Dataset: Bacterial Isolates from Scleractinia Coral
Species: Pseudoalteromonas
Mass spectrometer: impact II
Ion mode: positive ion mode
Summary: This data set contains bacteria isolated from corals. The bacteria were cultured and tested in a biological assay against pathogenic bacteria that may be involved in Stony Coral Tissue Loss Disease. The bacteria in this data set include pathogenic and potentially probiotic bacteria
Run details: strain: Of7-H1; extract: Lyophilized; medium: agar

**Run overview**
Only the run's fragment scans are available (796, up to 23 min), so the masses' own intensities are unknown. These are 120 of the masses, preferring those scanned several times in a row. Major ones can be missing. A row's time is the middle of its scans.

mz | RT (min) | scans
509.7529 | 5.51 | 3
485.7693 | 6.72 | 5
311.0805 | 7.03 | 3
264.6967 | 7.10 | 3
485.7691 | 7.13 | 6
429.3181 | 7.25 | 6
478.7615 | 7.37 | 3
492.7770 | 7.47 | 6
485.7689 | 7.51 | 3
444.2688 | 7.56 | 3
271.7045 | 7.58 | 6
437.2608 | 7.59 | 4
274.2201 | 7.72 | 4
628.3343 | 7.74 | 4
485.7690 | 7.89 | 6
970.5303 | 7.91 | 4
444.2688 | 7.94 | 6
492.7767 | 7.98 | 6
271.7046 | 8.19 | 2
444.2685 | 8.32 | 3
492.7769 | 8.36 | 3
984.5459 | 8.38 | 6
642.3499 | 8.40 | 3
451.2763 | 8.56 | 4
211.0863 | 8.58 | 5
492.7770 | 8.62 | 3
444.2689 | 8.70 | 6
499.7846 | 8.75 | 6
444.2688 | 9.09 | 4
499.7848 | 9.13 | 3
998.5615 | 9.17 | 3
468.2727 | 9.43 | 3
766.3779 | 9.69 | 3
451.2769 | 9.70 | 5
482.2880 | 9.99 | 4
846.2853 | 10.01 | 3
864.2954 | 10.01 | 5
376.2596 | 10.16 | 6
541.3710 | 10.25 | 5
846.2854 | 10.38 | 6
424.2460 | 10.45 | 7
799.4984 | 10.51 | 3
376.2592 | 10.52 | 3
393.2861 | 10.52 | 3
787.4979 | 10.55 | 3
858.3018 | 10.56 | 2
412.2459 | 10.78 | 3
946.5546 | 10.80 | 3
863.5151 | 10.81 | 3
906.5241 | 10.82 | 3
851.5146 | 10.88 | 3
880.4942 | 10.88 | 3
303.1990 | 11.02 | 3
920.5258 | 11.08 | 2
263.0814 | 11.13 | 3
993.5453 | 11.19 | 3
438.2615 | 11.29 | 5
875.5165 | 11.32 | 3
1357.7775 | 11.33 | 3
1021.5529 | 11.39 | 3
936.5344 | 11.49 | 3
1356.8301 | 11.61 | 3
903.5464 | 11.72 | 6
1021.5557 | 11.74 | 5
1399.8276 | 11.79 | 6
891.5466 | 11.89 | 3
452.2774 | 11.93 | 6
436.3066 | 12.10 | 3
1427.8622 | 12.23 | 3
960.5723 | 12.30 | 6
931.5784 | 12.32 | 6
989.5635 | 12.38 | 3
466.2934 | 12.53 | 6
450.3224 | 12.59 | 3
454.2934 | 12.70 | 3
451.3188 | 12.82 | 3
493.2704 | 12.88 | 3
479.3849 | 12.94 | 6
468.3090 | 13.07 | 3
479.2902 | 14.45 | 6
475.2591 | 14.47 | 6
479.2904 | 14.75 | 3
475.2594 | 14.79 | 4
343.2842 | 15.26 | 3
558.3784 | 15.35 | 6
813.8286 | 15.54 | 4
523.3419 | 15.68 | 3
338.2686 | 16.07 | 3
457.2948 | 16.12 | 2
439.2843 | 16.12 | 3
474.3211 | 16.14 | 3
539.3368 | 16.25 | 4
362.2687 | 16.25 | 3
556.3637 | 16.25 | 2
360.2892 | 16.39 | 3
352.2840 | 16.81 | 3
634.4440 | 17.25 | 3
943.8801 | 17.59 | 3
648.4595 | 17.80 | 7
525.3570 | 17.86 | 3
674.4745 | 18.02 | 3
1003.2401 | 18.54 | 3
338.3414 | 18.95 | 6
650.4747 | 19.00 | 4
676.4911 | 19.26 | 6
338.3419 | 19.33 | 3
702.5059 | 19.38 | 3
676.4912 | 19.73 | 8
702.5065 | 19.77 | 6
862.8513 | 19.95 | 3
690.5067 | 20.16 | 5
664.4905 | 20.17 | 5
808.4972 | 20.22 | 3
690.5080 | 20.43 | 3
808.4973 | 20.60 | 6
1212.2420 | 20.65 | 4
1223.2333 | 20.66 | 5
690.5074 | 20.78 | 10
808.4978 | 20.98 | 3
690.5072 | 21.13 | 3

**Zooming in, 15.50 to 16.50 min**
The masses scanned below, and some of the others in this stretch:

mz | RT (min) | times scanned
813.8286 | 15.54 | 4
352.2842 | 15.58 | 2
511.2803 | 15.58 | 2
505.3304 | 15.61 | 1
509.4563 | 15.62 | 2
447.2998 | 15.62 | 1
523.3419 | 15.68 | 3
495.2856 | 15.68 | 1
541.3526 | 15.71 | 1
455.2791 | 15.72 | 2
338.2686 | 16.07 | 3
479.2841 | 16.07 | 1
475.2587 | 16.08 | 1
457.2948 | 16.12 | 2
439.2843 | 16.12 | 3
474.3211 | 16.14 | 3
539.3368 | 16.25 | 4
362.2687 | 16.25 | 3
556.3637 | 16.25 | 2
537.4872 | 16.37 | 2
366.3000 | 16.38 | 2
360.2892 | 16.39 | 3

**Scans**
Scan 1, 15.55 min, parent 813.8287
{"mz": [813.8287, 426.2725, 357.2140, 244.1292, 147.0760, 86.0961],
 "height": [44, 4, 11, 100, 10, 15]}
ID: Fragments with one fitting formula: 147.0760 C5H11N2O3+, 86.0961 C5H12N+. Often a marker: 86.0961 (leucine or isoleucine immonium); isomers are possible.

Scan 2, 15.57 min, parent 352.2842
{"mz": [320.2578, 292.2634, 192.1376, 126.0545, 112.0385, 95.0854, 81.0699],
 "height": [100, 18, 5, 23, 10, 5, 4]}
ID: Likely formula C21H37NO3 ([M+H]+, ion C21H38NO3+). Estimated probability 0.92.
Assigned peaks:
  81.0699 C6H9+
  95.0854 C7H11+
  112.0385 C5H6NO2+
  126.0545 C6H8NO2+
  192.1376 C12H18NO+ (C9H20O2 lost)
  292.2634 C19H34NO+ (C2H4O2 lost)
  320.2578 C20H34NO2+ (CH4O lost)

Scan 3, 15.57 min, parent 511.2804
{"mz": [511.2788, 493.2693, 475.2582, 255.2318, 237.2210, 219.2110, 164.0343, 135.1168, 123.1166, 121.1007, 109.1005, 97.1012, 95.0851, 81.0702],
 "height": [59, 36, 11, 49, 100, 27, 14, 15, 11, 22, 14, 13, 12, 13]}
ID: Tentative composition C29H39N2O6+. Estimated probability 0.50.
Assigned peaks:
  81.0702 C6H9+
  95.0851 C7H11+
  97.1012 C7H13+
  109.1005 C8H13+
  121.1007 C9H13+
  123.1166 C9H15+
  135.1168 C10H15+
  164.0343 C8H6NO3+
  219.2110 C16H27+
  237.2210 C16H29O+
  255.2318 C16H31O2+
  475.2582 C29H35N2O4+ (2 H2O lost)
  493.2693 C29H37N2O5+ (H2O lost)
  511.2788 C29H39N2O6+ (precursor)

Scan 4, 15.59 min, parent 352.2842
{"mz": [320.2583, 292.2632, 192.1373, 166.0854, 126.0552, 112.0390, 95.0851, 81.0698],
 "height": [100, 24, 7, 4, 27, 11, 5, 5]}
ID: Likely formula C21H37NO3 ([M+H]+, ion C21H38NO3+). Estimated probability 0.92.
Assigned peaks:
  81.0698 C6H9+
  95.0851 C7H11+
  112.0390 C5H6NO2+
  126.0552 C6H8NO2+
  166.0854 C9H12NO2+ (C12H26O lost)
  192.1373 C12H18NO+ (C9H20O2 lost)
  292.2632 C19H34NO+ (C2H4O2 lost)
  320.2583 C20H34NO2+ (CH4O lost)

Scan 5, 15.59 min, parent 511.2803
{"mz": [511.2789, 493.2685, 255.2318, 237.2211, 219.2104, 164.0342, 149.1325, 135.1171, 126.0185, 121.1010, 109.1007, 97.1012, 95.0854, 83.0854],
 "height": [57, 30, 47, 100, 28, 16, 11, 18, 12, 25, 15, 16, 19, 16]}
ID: Tentative composition C29H39N2O6+. Estimated probability 0.50.
Assigned peaks:
  83.0854 C6H11+
  95.0854 C7H11+
  97.1012 C7H13+
  109.1007 C8H13+
  121.1010 C9H13+
  126.0185 C5H4NO3+
  135.1171 C10H15+
  149.1325 C11H17+
  164.0342 C8H6NO3+
  219.2104 C16H27+
  237.2211 C16H29O+
  255.2318 C16H31O2+
  493.2685 C29H37N2O5+ (H2O lost)
  511.2789 C29H39N2O6+ (precursor)

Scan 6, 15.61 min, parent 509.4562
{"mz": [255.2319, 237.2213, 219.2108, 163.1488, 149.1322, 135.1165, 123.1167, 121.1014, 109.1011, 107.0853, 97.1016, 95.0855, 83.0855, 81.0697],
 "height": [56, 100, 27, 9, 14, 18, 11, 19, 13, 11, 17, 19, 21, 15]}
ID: Composition C32H61O4+; not identified further. Estimated probability 0.99.
Assigned peaks:
  81.0697 C6H9+
  83.0855 C6H11+
  95.0855 C7H11+
  97.1016 C7H13+
  107.0853 C8H11+
  109.1011 C8H13+
  121.1014 C9H13+
  123.1167 C9H15+
  135.1165 C10H15+
  149.1322 C11H17+
  163.1488 C12H19+
  219.2108 C16H27+
  237.2213 C16H29O+
  255.2319 C16H31O2+

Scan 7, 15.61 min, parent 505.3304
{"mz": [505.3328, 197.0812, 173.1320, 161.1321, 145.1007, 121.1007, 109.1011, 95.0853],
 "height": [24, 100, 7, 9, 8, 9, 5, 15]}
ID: Tentative formulas, best first: C33H45O4+, score 0.59; C25H49N2O6S+, score 0.22. If right, neutral C33H44O4, [M+H]+. If C33H45O4+: fragments: 197.0812 C10H13O4+, 173.1320 C13H17+, 161.1321 C12H17+, 145.1007 C11H13+, 121.1007 C9H13+, 109.1011 C8H13+, 95.0853 C7H11+.

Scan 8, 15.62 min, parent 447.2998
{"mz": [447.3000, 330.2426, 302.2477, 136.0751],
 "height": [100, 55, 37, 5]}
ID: Tentative composition C29H39N2O2+. Estimated probability 0.71.
Assigned peaks:
  136.0751 C8H10NO+
  302.2477 C20H32NO+ (C9H7NO lost)
  330.2426 C21H32NO2+ (C8H7N lost)
  447.3000 C29H39N2O2+ (precursor)

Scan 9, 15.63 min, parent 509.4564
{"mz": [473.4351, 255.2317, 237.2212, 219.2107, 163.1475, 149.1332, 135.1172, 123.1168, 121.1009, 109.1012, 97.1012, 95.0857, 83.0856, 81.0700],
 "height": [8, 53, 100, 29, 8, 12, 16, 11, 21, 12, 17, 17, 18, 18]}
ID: Composition C32H61O4+; not identified further. Estimated probability 0.99.
Assigned peaks:
  81.0700 C6H9+
  83.0856 C6H11+
  95.0857 C7H11+
  97.1012 C7H13+
  109.1012 C8H13+
  121.1009 C9H13+
  123.1168 C9H15+
  135.1172 C10H15+
  149.1332 C11H17+
  163.1475 C12H19+
  219.2107 C16H27+
  237.2212 C16H29O+
  255.2317 C16H31O2+
  473.4351 C32H57O2+ (2 H2O lost)

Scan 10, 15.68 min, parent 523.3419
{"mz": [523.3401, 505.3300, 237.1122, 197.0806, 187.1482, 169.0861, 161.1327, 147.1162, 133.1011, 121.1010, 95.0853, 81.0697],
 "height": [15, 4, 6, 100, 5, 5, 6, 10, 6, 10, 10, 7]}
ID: Tentative composition C33H47O5+. Another ion of the same compound would help confirm this. Estimated probability 0.78.
Assigned peaks:
  81.0697 C6H9+
  95.0853 C7H11+
  121.1010 C9H13+
  133.1011 C10H13+
  147.1162 C11H15+
  161.1327 C12H17+
  169.0861 C9H13O3+
  187.1482 C14H19+
  197.0806 C10H13O4+
  237.1122 C13H17O4+
  505.3300 C33H45O4+ (H2O lost)
  523.3401 C33H47O5+ (precursor)

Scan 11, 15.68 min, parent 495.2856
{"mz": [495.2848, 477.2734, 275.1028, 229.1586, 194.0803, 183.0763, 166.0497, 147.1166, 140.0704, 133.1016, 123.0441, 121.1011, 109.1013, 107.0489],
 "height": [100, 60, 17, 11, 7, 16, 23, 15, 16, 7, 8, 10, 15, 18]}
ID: Likely formula C29H38N2O5 ([M+H]+, ion C29H39N2O5+). Estimated probability 0.97.
Assigned peaks:
  107.0489 C7H7O+
  109.1013 C8H13+
  121.1011 C9H13+
  123.0441 C7H7O2+
  133.1016 C10H13+
  140.0704 C7H10NO2+
  147.1166 C11H15+
  166.0497 C8H8NO3+
  183.0763 C8H11N2O3+
  194.0803 C10H12NO3+
  229.1586 C16H21O+
  275.1028 C14H15N2O4+
  477.2734 C29H37N2O4+ (H2O lost)
  495.2848 C29H39N2O5+ (precursor)
Ranked candidates for C29H38N2O5 [M+H]+:
  16% CCC1C(C)CC2C3CC4=CCC(=O)c5c(O)[nH]c(c5O)CCCNC(=O)C=CCC4C3C3OC3C12
  7% 10-epi-xanthobaccin C, CCC1CC2CC3C4CC=CC(=O)NCCCC5NC(=O)C(=C(O)C=CC4CC(=O)C3C2C1C)C5=O
  77% something else

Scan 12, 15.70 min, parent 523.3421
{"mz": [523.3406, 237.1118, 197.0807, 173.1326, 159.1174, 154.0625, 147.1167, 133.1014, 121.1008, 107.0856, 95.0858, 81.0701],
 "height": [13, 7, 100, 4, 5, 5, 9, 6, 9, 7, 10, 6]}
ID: Tentative composition C33H47O5+. Another ion of the same compound would help confirm this. Estimated probability 0.78.
Assigned peaks:
  81.0701 C6H9+
  95.0858 C7H11+
  107.0856 C8H11+
  121.1008 C9H13+
  133.1014 C10H13+
  147.1167 C11H15+
  159.1174 C12H15+
  173.1326 C13H17+
  197.0807 C10H13O4+
  237.1118 C13H17O4+
  523.3406 C33H47O5+ (precursor)

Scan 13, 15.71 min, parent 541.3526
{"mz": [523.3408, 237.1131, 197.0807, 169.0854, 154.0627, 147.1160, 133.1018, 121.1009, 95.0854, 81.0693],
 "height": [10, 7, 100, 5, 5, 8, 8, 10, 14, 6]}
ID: Tentative composition C33H49O6+. Estimated probability 0.81.
Assigned peaks:
  81.0693 C6H9+
  95.0854 C7H11+
  121.1009 C9H13+
  133.1018 C10H13+
  147.1160 C11H15+
  169.0854 C9H13O3+
  197.0807 C10H13O4+
  237.1131 C13H17O4+
  523.3408 C33H47O5+ (H2O lost)

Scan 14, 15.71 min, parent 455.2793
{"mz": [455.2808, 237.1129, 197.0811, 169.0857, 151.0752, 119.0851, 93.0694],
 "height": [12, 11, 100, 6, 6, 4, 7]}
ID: Tentative formulas, best first: C28H39O5+, score 0.77. If right, neutral C28H38O5, [M+H]+. If C28H39O5+: assigned ions: 237.1129 C13H17O4+, 197.0811 C10H13O4+, 169.0857 C9H13O3+, 151.0752 C9H11O2+, 119.0851 C9H11+, 93.0694 C7H9+.

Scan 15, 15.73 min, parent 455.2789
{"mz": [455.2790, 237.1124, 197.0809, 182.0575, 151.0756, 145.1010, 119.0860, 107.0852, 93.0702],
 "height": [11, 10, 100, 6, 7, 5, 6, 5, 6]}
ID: Tentative formulas, best first: C28H39O5+, score 0.82. If C28H39O5+: peaks explained: 237.1124 C13H17O4+, 197.0809 C10H13O4+, 151.0756 C9H11O2+, 145.1010 C11H13+, 119.0860 C9H11+, 107.0852 C8H11+, 93.0702 C7H9+.

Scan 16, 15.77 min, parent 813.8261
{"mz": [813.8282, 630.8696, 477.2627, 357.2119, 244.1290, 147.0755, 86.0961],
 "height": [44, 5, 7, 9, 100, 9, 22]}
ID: Fragments with one fitting formula: 147.0755 C5H11N2O3+, 86.0961 C5H12N+. Often a marker: 86.0961 (leucine or isoleucine immonium); isomers are possible.

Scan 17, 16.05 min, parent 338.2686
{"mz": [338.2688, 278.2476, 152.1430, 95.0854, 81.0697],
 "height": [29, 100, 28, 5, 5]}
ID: Composition C20H36NO3+; not identified further. Estimated probability 0.99.
Assigned peaks:
  81.0697 C6H9+
  95.0854 C7H11+
  152.1430 C10H18N+ (C10H18O3 lost)
  278.2476 C18H32NO+ (C2H4O2 lost)
  338.2688 C20H36NO3+ (precursor)

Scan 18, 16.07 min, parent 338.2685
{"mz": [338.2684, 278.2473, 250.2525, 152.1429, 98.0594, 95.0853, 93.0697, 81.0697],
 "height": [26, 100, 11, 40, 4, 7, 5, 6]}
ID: Composition C20H36NO3+; not identified further. Estimated probability 0.99.
Assigned peaks:
  81.0697 C6H9+
  93.0697 C7H9+
  95.0853 C7H11+
  98.0594 C5H8NO+
  152.1429 C10H18N+ (C10H18O3 lost)
  250.2525 C17H32N+ (C3H4O3 lost)
  278.2473 C18H32NO+ (C2H4O2 lost)
  338.2684 C20H36NO3+ (precursor)

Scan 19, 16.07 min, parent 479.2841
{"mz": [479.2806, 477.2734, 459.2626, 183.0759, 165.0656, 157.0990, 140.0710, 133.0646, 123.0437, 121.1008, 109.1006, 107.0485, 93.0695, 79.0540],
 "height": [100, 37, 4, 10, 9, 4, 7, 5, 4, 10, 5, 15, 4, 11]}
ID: Fragments with one fitting formula: 140.0710 C7H10NO2+, 121.1008 C9H13+, 109.1006 C8H13+, 93.0695 C7H9+, 79.0540 C6H7+.

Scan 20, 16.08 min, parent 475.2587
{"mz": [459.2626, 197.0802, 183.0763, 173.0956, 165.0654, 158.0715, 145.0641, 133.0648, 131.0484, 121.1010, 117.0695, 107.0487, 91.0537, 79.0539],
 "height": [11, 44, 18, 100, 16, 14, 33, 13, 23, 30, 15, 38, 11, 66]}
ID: Fragments with one fitting formula: 121.1010 C9H13+, 117.0695 C9H9+, 91.0537 C7H7+, 79.0539 C6H7+. Tentative formulas, best first: C29H35N2O4+, score 0.27.

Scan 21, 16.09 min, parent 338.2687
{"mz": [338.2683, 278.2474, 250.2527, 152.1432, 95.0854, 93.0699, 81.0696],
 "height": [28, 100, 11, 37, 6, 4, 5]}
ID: Composition C20H36NO3+; not identified further. Estimated probability 0.99.
Assigned peaks:
  81.0696 C6H9+
  93.0699 C7H9+
  95.0854 C7H11+
  152.1432 C10H18N+ (C10H18O3 lost)
  250.2527 C17H32N+ (C3H4O3 lost)
  278.2474 C18H32NO+ (C2H4O2 lost)
  338.2683 C20H36NO3+ (precursor)

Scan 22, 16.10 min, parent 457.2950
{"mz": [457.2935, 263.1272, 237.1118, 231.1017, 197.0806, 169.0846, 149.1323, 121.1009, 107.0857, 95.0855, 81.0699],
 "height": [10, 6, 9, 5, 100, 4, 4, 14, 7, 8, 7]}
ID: Tentative composition C28H41O5+. Another ion of the same compound would help confirm this. Estimated probability 0.75.
Assigned peaks:
  81.0699 C6H9+
  95.0855 C7H11+
  107.0857 C8H11+
  121.1009 C9H13+
  149.1323 C11H17+
  197.0806 C10H13O4+
  231.1017 C14H15O3+
  237.1118 C13H17O4+
  263.1272 C15H19O4+ (C13H22O lost)
  457.2935 C28H41O5+ (precursor)

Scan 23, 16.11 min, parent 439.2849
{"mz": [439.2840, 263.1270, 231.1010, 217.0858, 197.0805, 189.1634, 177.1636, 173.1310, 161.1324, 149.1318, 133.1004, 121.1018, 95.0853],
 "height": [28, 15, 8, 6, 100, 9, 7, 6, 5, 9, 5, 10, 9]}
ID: Tentative formulas, best first: C28H39O4+, score 0.87. If right, neutral C28H38O4, [M+H]+. If C28H39O4+: assigned product ions: 263.1270 C15H19O4+, 231.1010 C14H15O3+, 217.0858 C13H13O3+, 197.0805 C10H13O4+, 189.1634 C14H21+, 177.1636 C13H21+, 161.1324 C12H17+, 149.1318 C11H17+, 133.1004 C10H13+, 121.1018 C9H13+, 95.0853 C7H11+.

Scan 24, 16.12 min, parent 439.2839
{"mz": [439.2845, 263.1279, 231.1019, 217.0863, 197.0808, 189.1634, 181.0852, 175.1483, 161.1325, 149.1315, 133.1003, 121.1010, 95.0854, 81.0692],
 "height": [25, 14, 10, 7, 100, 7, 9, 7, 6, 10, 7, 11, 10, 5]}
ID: Tentative formulas, best first: C28H39O4+, score 0.82. If right, neutral C28H38O4, [M+H]+. If C28H39O4+: assigned ions: 263.1279 C15H19O4+, 231.1019 C14H15O3+, 217.0863 C13H13O3+, 197.0808 C10H13O4+, 189.1634 C14H21+, 181.0852 C10H13O3+, 175.1483 C13H19+, 161.1325 C12H17+, 149.1315 C11H17+, 133.1003 C10H13+, 121.1010 C9H13+, 95.0854 C7H11+, 81.0692 C6H9+.

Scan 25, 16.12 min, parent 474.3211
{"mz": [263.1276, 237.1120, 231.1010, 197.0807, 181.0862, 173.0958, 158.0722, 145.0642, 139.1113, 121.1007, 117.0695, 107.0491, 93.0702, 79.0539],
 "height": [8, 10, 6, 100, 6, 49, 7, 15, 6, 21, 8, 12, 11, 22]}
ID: Likely formula C28H40O5 ([M+NH4]+, ion C28H44NO5+). Estimated probability 0.76.
Assigned peaks:
  79.0539 C6H7+
  93.0702 C7H9+
  107.0491 C7H7O+
  117.0695 C9H9+
  121.1007 C9H13+
  139.1113 C9H15O+
  145.0642 C10H9O+
  173.0958 C12H13O+
  181.0862 C10H13O3+
  197.0807 C10H13O4+
  231.1010 C14H15O3+
  237.1120 C13H17O4+
  263.1276 C15H19O4+

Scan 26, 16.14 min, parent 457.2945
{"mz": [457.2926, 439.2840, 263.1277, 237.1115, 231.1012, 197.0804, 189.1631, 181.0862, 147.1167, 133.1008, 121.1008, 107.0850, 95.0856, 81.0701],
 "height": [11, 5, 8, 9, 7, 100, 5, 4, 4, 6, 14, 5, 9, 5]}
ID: Comes out with scan 25, and the two masses fit one molecule, C28H40O5, as [M+NH4]+ there and [M+H]+ here. So this ion is probably C28H41O5+.
Assigned peaks:
  81.0701 C6H9+
  95.0856 C7H11+
  107.0850 C8H11+
  121.1008 C9H13+
  133.1008 C10H13+
  147.1167 C11H15+
  181.0862 C10H13O3+
  189.1631 C14H21+
  197.0804 C10H13O4+
  231.1012 C14H15O3+
  237.1115 C13H17O4+
  263.1277 C15H19O4+ (C13H22O lost)
  439.2840 C28H39O4+ (H2O lost)
  457.2926 C28H41O5+ (precursor)

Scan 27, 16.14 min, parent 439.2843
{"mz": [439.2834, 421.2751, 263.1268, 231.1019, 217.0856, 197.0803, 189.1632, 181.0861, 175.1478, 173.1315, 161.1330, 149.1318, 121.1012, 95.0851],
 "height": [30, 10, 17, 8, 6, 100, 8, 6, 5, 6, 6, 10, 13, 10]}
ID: Precursor ion composition C28H39O4+; no structure assigned.
Assigned peaks:
  95.0851 C7H11+
  121.1012 C9H13+
  149.1318 C11H17+
  161.1330 C12H17+
  173.1315 C13H17+
  175.1478 C13H19+
  181.0861 C10H13O3+
  189.1632 C14H21+
  197.0803 C10H13O4+
  217.0856 C13H13O3+
  231.1019 C14H15O3+
  263.1268 C15H19O4+ (C13H20 lost)
  421.2751 C28H37O3+ (H2O lost)
  439.2834 C28H39O4+ (precursor)

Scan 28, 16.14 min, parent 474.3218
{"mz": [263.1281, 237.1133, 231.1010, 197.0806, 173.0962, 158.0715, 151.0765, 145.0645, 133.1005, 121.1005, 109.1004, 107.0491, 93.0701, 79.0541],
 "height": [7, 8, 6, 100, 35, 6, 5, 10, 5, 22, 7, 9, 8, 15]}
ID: Likely formula C28H40O5 ([M+NH4]+, ion C28H44NO5+). Estimated probability 0.76.
Assigned peaks:
  79.0541 C6H7+
  93.0701 C7H9+
  107.0491 C7H7O+
  109.1004 C8H13+
  121.1005 C9H13+
  133.1005 C10H13+
  145.0645 C10H9O+
  173.0962 C12H13O+
  197.0806 C10H13O4+
  231.1010 C14H15O3+
  237.1133 C13H17O4+
  263.1281 C15H19O4+

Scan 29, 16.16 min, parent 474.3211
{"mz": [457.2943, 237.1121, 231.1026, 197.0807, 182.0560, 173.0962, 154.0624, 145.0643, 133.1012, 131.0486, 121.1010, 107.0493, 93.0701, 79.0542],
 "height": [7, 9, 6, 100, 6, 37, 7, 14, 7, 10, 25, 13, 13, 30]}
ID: Likely formula C28H40O5 ([M+NH4]+, ion C28H44NO5+). Estimated probability 0.76.
Assigned peaks:
  79.0542 C6H7+
  93.0701 C7H9+
  107.0493 C7H7O+
  121.1010 C9H13+
  131.0486 C9H7O+
  133.1012 C10H13+
  145.0643 C10H9O+
  173.0962 C12H13O+
  197.0807 C10H13O4+
  231.1026 C14H15O3+
  237.1121 C13H17O4+
  457.2943 C28H41O5+ (NH3 lost)

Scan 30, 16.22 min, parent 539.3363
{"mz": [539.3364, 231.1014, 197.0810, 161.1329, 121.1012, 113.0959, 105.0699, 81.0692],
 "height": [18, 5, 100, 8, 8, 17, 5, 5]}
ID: Tentative composition C33H47O6+. Estimated probability 0.51.
Assigned peaks:
  81.0692 C6H9+
  105.0699 C8H9+
  113.0959 C7H13O+
  121.1012 C9H13+
  161.1329 C12H17+
  197.0810 C10H13O4+
  231.1014 C14H15O3+
  539.3364 C33H47O6+ (precursor)

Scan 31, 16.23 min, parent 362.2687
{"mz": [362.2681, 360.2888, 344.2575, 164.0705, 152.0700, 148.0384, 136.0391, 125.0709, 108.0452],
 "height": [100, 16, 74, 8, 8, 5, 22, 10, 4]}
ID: Composition C22H36NO3+; not identified further. Estimated probability 0.99.
Assigned peaks:
  108.0452 C6H6NO+
  136.0391 C7H6NO2+
  148.0384 C8H6NO2+
  152.0700 C8H10NO2+
  164.0705 C9H10NO2+ (C13H26O lost)
  344.2575 C22H34NO2+ (H2O lost)
  362.2681 C22H36NO3+ (precursor)

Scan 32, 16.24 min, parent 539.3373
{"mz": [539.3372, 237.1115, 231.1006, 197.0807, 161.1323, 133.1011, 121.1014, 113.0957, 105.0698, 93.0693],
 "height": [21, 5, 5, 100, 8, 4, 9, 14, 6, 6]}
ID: Tentative composition C33H47O6+. Estimated probability 0.51.
Assigned peaks:
  93.0693 C7H9+
  105.0698 C8H9+
  113.0957 C7H13O+
  121.1014 C9H13+
  133.1011 C10H13+
  161.1323 C12H17+
  197.0807 C10H13O4+
  231.1006 C14H15O3+
  237.1115 C13H17O4+
  539.3372 C33H47O6+ (precursor)

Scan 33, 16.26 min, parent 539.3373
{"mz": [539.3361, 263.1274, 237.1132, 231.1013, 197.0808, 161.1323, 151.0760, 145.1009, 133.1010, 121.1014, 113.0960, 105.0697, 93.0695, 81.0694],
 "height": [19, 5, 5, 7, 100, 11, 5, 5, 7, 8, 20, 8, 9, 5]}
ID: Tentative composition C33H47O6+. Estimated probability 0.51.
Assigned peaks:
  81.0694 C6H9+
  93.0695 C7H9+
  105.0697 C8H9+
  113.0960 C7H13O+
  121.1014 C9H13+
  133.1010 C10H13+
  145.1009 C11H13+
  151.0760 C9H11O2+
  161.1323 C12H17+
  197.0808 C10H13O4+
  231.1013 C14H15O3+
  237.1132 C13H17O4+
  263.1274 C15H19O4+
  539.3361 C33H47O6+ (precursor)

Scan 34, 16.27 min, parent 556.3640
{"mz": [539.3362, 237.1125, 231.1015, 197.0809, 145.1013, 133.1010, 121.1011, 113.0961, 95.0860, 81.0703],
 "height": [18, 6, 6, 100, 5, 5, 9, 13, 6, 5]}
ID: Likely formula C33H46O6 ([M+NH4]+, ion C33H50NO6+). Estimated probability 0.86.
Assigned peaks:
  81.0703 C6H9+
  95.0860 C7H11+
  113.0961 C7H13O+
  121.1011 C9H13+
  133.1010 C10H13+
  145.1013 C11H13+
  197.0809 C10H13O4+
  231.1015 C14H15O3+
  237.1125 C13H17O4+
  539.3362 C33H47O6+ (NH3 lost)

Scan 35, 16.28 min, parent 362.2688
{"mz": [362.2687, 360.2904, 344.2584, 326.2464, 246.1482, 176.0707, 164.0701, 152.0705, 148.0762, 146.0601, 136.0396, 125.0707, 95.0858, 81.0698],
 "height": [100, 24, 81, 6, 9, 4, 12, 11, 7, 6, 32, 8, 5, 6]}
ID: Composition C22H36NO3+; not identified further. Estimated probability 0.99.
Assigned peaks:
  81.0698 C6H9+
  95.0858 C7H11+
  136.0396 C7H6NO2+
  146.0601 C9H8NO+
  148.0762 C9H10NO+
  152.0705 C8H10NO2+
  164.0701 C9H10NO2+ (C13H26O lost)
  176.0707 C10H10NO2+ (C12H26O lost)
  246.1482 C15H20NO2+ (C7H16O lost)
  326.2464 C22H32NO+ (2 H2O lost)
  344.2584 C22H34NO2+ (H2O lost)
  362.2687 C22H36NO3+ (precursor)

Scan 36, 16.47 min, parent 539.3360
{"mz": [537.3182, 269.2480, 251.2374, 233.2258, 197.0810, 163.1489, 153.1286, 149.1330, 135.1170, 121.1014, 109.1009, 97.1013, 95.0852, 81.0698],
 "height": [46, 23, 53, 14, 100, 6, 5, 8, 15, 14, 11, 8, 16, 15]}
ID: This mass peaks at the same time as that of scan 34, and the two masses fit one molecule, C33H46O6, as [M+NH4]+ there and [M+H]+ here. Without that clue: Tentative formulas, best first: C33H47O6+, score 0.54; C26H52O9P+, score 0.13. If C33H47O6+: fragments: 269.2480 C17H33O2+, 251.2374 C17H31O+, 233.2258 C17H29+, 197.0810 C10H13O4+, 163.1489 C12H19+, 149.1330 C11H17+, 135.1170 C10H15+, 121.1014 C9H13+, 109.1009 C8H13+, 97.1013 C7H13+, 95.0852 C7H11+, 81.0698 C6H9+.

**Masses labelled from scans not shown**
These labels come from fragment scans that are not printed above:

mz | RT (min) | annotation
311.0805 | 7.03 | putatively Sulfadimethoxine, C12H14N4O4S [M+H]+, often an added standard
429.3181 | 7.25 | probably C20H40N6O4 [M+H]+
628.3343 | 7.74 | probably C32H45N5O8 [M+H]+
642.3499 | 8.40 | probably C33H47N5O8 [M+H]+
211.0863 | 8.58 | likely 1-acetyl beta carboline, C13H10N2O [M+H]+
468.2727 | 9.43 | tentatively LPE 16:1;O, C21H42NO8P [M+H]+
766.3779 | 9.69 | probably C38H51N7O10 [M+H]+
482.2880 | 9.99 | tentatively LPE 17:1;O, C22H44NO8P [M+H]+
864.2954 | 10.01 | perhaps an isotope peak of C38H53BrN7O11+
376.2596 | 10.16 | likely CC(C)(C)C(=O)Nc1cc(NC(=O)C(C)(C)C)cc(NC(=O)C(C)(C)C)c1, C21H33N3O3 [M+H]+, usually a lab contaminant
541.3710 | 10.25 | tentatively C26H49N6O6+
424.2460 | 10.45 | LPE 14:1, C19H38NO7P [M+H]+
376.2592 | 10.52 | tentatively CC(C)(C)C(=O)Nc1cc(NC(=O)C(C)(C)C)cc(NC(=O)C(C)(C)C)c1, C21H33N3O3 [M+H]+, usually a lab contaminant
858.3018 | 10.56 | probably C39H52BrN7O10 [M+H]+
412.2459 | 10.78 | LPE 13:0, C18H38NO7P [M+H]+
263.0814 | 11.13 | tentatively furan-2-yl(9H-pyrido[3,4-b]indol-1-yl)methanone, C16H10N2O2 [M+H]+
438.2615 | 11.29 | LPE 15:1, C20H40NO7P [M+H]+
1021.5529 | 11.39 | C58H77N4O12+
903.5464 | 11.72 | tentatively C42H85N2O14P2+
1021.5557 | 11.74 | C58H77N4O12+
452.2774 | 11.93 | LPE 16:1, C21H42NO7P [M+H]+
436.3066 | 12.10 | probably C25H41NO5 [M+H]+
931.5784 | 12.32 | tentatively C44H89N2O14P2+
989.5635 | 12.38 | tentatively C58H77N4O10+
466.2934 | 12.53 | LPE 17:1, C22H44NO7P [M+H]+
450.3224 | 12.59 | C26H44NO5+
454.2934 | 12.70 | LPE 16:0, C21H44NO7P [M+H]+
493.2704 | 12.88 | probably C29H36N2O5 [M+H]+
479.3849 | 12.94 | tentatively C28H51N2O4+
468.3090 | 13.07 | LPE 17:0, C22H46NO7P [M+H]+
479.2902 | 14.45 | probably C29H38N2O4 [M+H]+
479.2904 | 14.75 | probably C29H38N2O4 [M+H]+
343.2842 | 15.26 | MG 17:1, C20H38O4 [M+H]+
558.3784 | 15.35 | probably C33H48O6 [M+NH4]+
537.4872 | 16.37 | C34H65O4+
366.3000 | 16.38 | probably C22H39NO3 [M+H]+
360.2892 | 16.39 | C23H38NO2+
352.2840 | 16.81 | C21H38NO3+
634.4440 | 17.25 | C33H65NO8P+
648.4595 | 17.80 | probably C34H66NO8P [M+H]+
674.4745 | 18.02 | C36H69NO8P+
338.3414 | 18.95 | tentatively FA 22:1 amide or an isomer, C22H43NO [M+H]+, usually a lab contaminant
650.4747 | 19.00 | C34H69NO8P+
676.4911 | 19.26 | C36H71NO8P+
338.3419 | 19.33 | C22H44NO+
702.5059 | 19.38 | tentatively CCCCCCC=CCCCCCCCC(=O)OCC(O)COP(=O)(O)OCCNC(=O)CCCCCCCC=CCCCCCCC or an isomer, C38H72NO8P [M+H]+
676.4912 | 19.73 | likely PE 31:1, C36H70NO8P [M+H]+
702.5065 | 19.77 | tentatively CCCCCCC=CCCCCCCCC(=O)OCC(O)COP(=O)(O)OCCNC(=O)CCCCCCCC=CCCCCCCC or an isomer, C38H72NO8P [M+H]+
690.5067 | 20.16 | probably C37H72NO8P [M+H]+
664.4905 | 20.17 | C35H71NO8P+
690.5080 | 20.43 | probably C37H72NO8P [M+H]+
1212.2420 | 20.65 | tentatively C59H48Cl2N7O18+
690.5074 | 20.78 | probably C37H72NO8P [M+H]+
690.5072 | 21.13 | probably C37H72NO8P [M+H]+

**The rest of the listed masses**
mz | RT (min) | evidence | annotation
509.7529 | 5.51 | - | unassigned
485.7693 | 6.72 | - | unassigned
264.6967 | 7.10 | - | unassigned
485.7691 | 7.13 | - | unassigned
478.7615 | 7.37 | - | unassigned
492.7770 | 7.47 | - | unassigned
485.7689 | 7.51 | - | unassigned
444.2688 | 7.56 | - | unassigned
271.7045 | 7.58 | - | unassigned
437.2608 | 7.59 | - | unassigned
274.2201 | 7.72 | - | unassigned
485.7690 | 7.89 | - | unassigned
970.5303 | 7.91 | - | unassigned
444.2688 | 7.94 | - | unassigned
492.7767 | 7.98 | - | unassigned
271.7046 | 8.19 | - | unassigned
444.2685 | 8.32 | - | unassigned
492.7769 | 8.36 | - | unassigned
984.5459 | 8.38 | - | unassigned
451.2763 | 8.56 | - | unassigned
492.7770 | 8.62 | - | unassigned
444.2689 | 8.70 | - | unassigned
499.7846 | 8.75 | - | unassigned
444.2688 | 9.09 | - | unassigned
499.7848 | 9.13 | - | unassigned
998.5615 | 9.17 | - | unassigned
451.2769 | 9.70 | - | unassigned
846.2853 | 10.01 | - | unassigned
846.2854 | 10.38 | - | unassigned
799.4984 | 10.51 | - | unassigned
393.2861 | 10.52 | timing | probably [M+NH4]+ of the molecule that gives 376.2592 (C21H33N3O3), usually a lab contaminant
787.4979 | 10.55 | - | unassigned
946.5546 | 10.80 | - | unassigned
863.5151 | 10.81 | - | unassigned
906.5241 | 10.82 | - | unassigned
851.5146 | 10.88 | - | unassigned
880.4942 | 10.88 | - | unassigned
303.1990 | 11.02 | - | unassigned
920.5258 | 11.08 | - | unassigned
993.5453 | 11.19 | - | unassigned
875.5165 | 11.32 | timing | probably [2M+H]+ of the molecule that gives 438.2615 (LPE 15:1)
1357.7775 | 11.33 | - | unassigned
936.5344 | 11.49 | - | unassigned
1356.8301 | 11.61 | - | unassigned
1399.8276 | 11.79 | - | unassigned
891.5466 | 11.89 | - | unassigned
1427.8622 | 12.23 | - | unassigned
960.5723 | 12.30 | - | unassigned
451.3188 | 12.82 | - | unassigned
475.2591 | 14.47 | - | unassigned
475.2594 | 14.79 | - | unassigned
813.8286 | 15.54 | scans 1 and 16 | unassigned
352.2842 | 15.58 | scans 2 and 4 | probably C21H37NO3 [M+H]+
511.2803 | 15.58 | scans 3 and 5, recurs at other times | tentatively C29H39N2O6+ (perhaps background, or a peak's tail)
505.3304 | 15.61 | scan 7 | unassigned
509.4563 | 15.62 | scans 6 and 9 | C32H61O4+
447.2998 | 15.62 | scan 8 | tentatively C29H39N2O2+
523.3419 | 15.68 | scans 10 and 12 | tentatively C33H47O5+
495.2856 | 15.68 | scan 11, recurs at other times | probably C29H38N2O5 [M+H]+ (perhaps background, or a peak's tail)
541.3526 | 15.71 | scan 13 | tentatively C33H49O6+
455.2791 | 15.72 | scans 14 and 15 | unassigned
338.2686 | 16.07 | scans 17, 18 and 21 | C20H36NO3+
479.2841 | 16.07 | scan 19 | unassigned
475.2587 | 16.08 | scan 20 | unassigned
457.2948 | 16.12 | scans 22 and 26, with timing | probably [M+H]+ of the molecule that gives 474.3211 (C28H40O5)
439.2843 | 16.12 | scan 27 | C28H39O4+
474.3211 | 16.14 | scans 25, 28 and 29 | probably C28H40O5 [M+NH4]+
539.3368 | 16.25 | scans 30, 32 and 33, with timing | probably [M+H]+ of the molecule that gives 556.3637 (C33H46O6)
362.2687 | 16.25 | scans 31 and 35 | C22H36NO3+
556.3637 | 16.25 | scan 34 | probably C33H46O6 [M+NH4]+
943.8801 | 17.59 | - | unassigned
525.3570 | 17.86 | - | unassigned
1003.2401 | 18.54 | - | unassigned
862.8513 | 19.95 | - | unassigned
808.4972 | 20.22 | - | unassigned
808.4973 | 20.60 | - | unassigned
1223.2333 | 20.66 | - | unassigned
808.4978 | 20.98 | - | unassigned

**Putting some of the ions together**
- At 10.52 min, 2 masses probably come from one molecule, tentatively CC(C)(C)C(=O)Nc1cc(NC(=O)C(C)(C)C)cc(NC(=O)C(C)(C)C)c1 (C21H33N3O3), usually a lab contaminant: 376.2592 [M+H]+ and 393.2861 [M+NH4]+.
- At 11.29 min, 2 masses probably come from one molecule, LPE 15:1 (C20H40NO7P): 438.2615 [M+H]+ and 875.5165 [2M+H]+.
- At 16.14 min, 2 masses probably come from one molecule, C28H40O5: 474.3211 [M+NH4]+ and 457.2948 [M+H]+.
- At 16.25 min, 2 masses probably come from one molecule, C33H46O6: 556.3637 [M+NH4]+ and 539.3368 [M+H]+.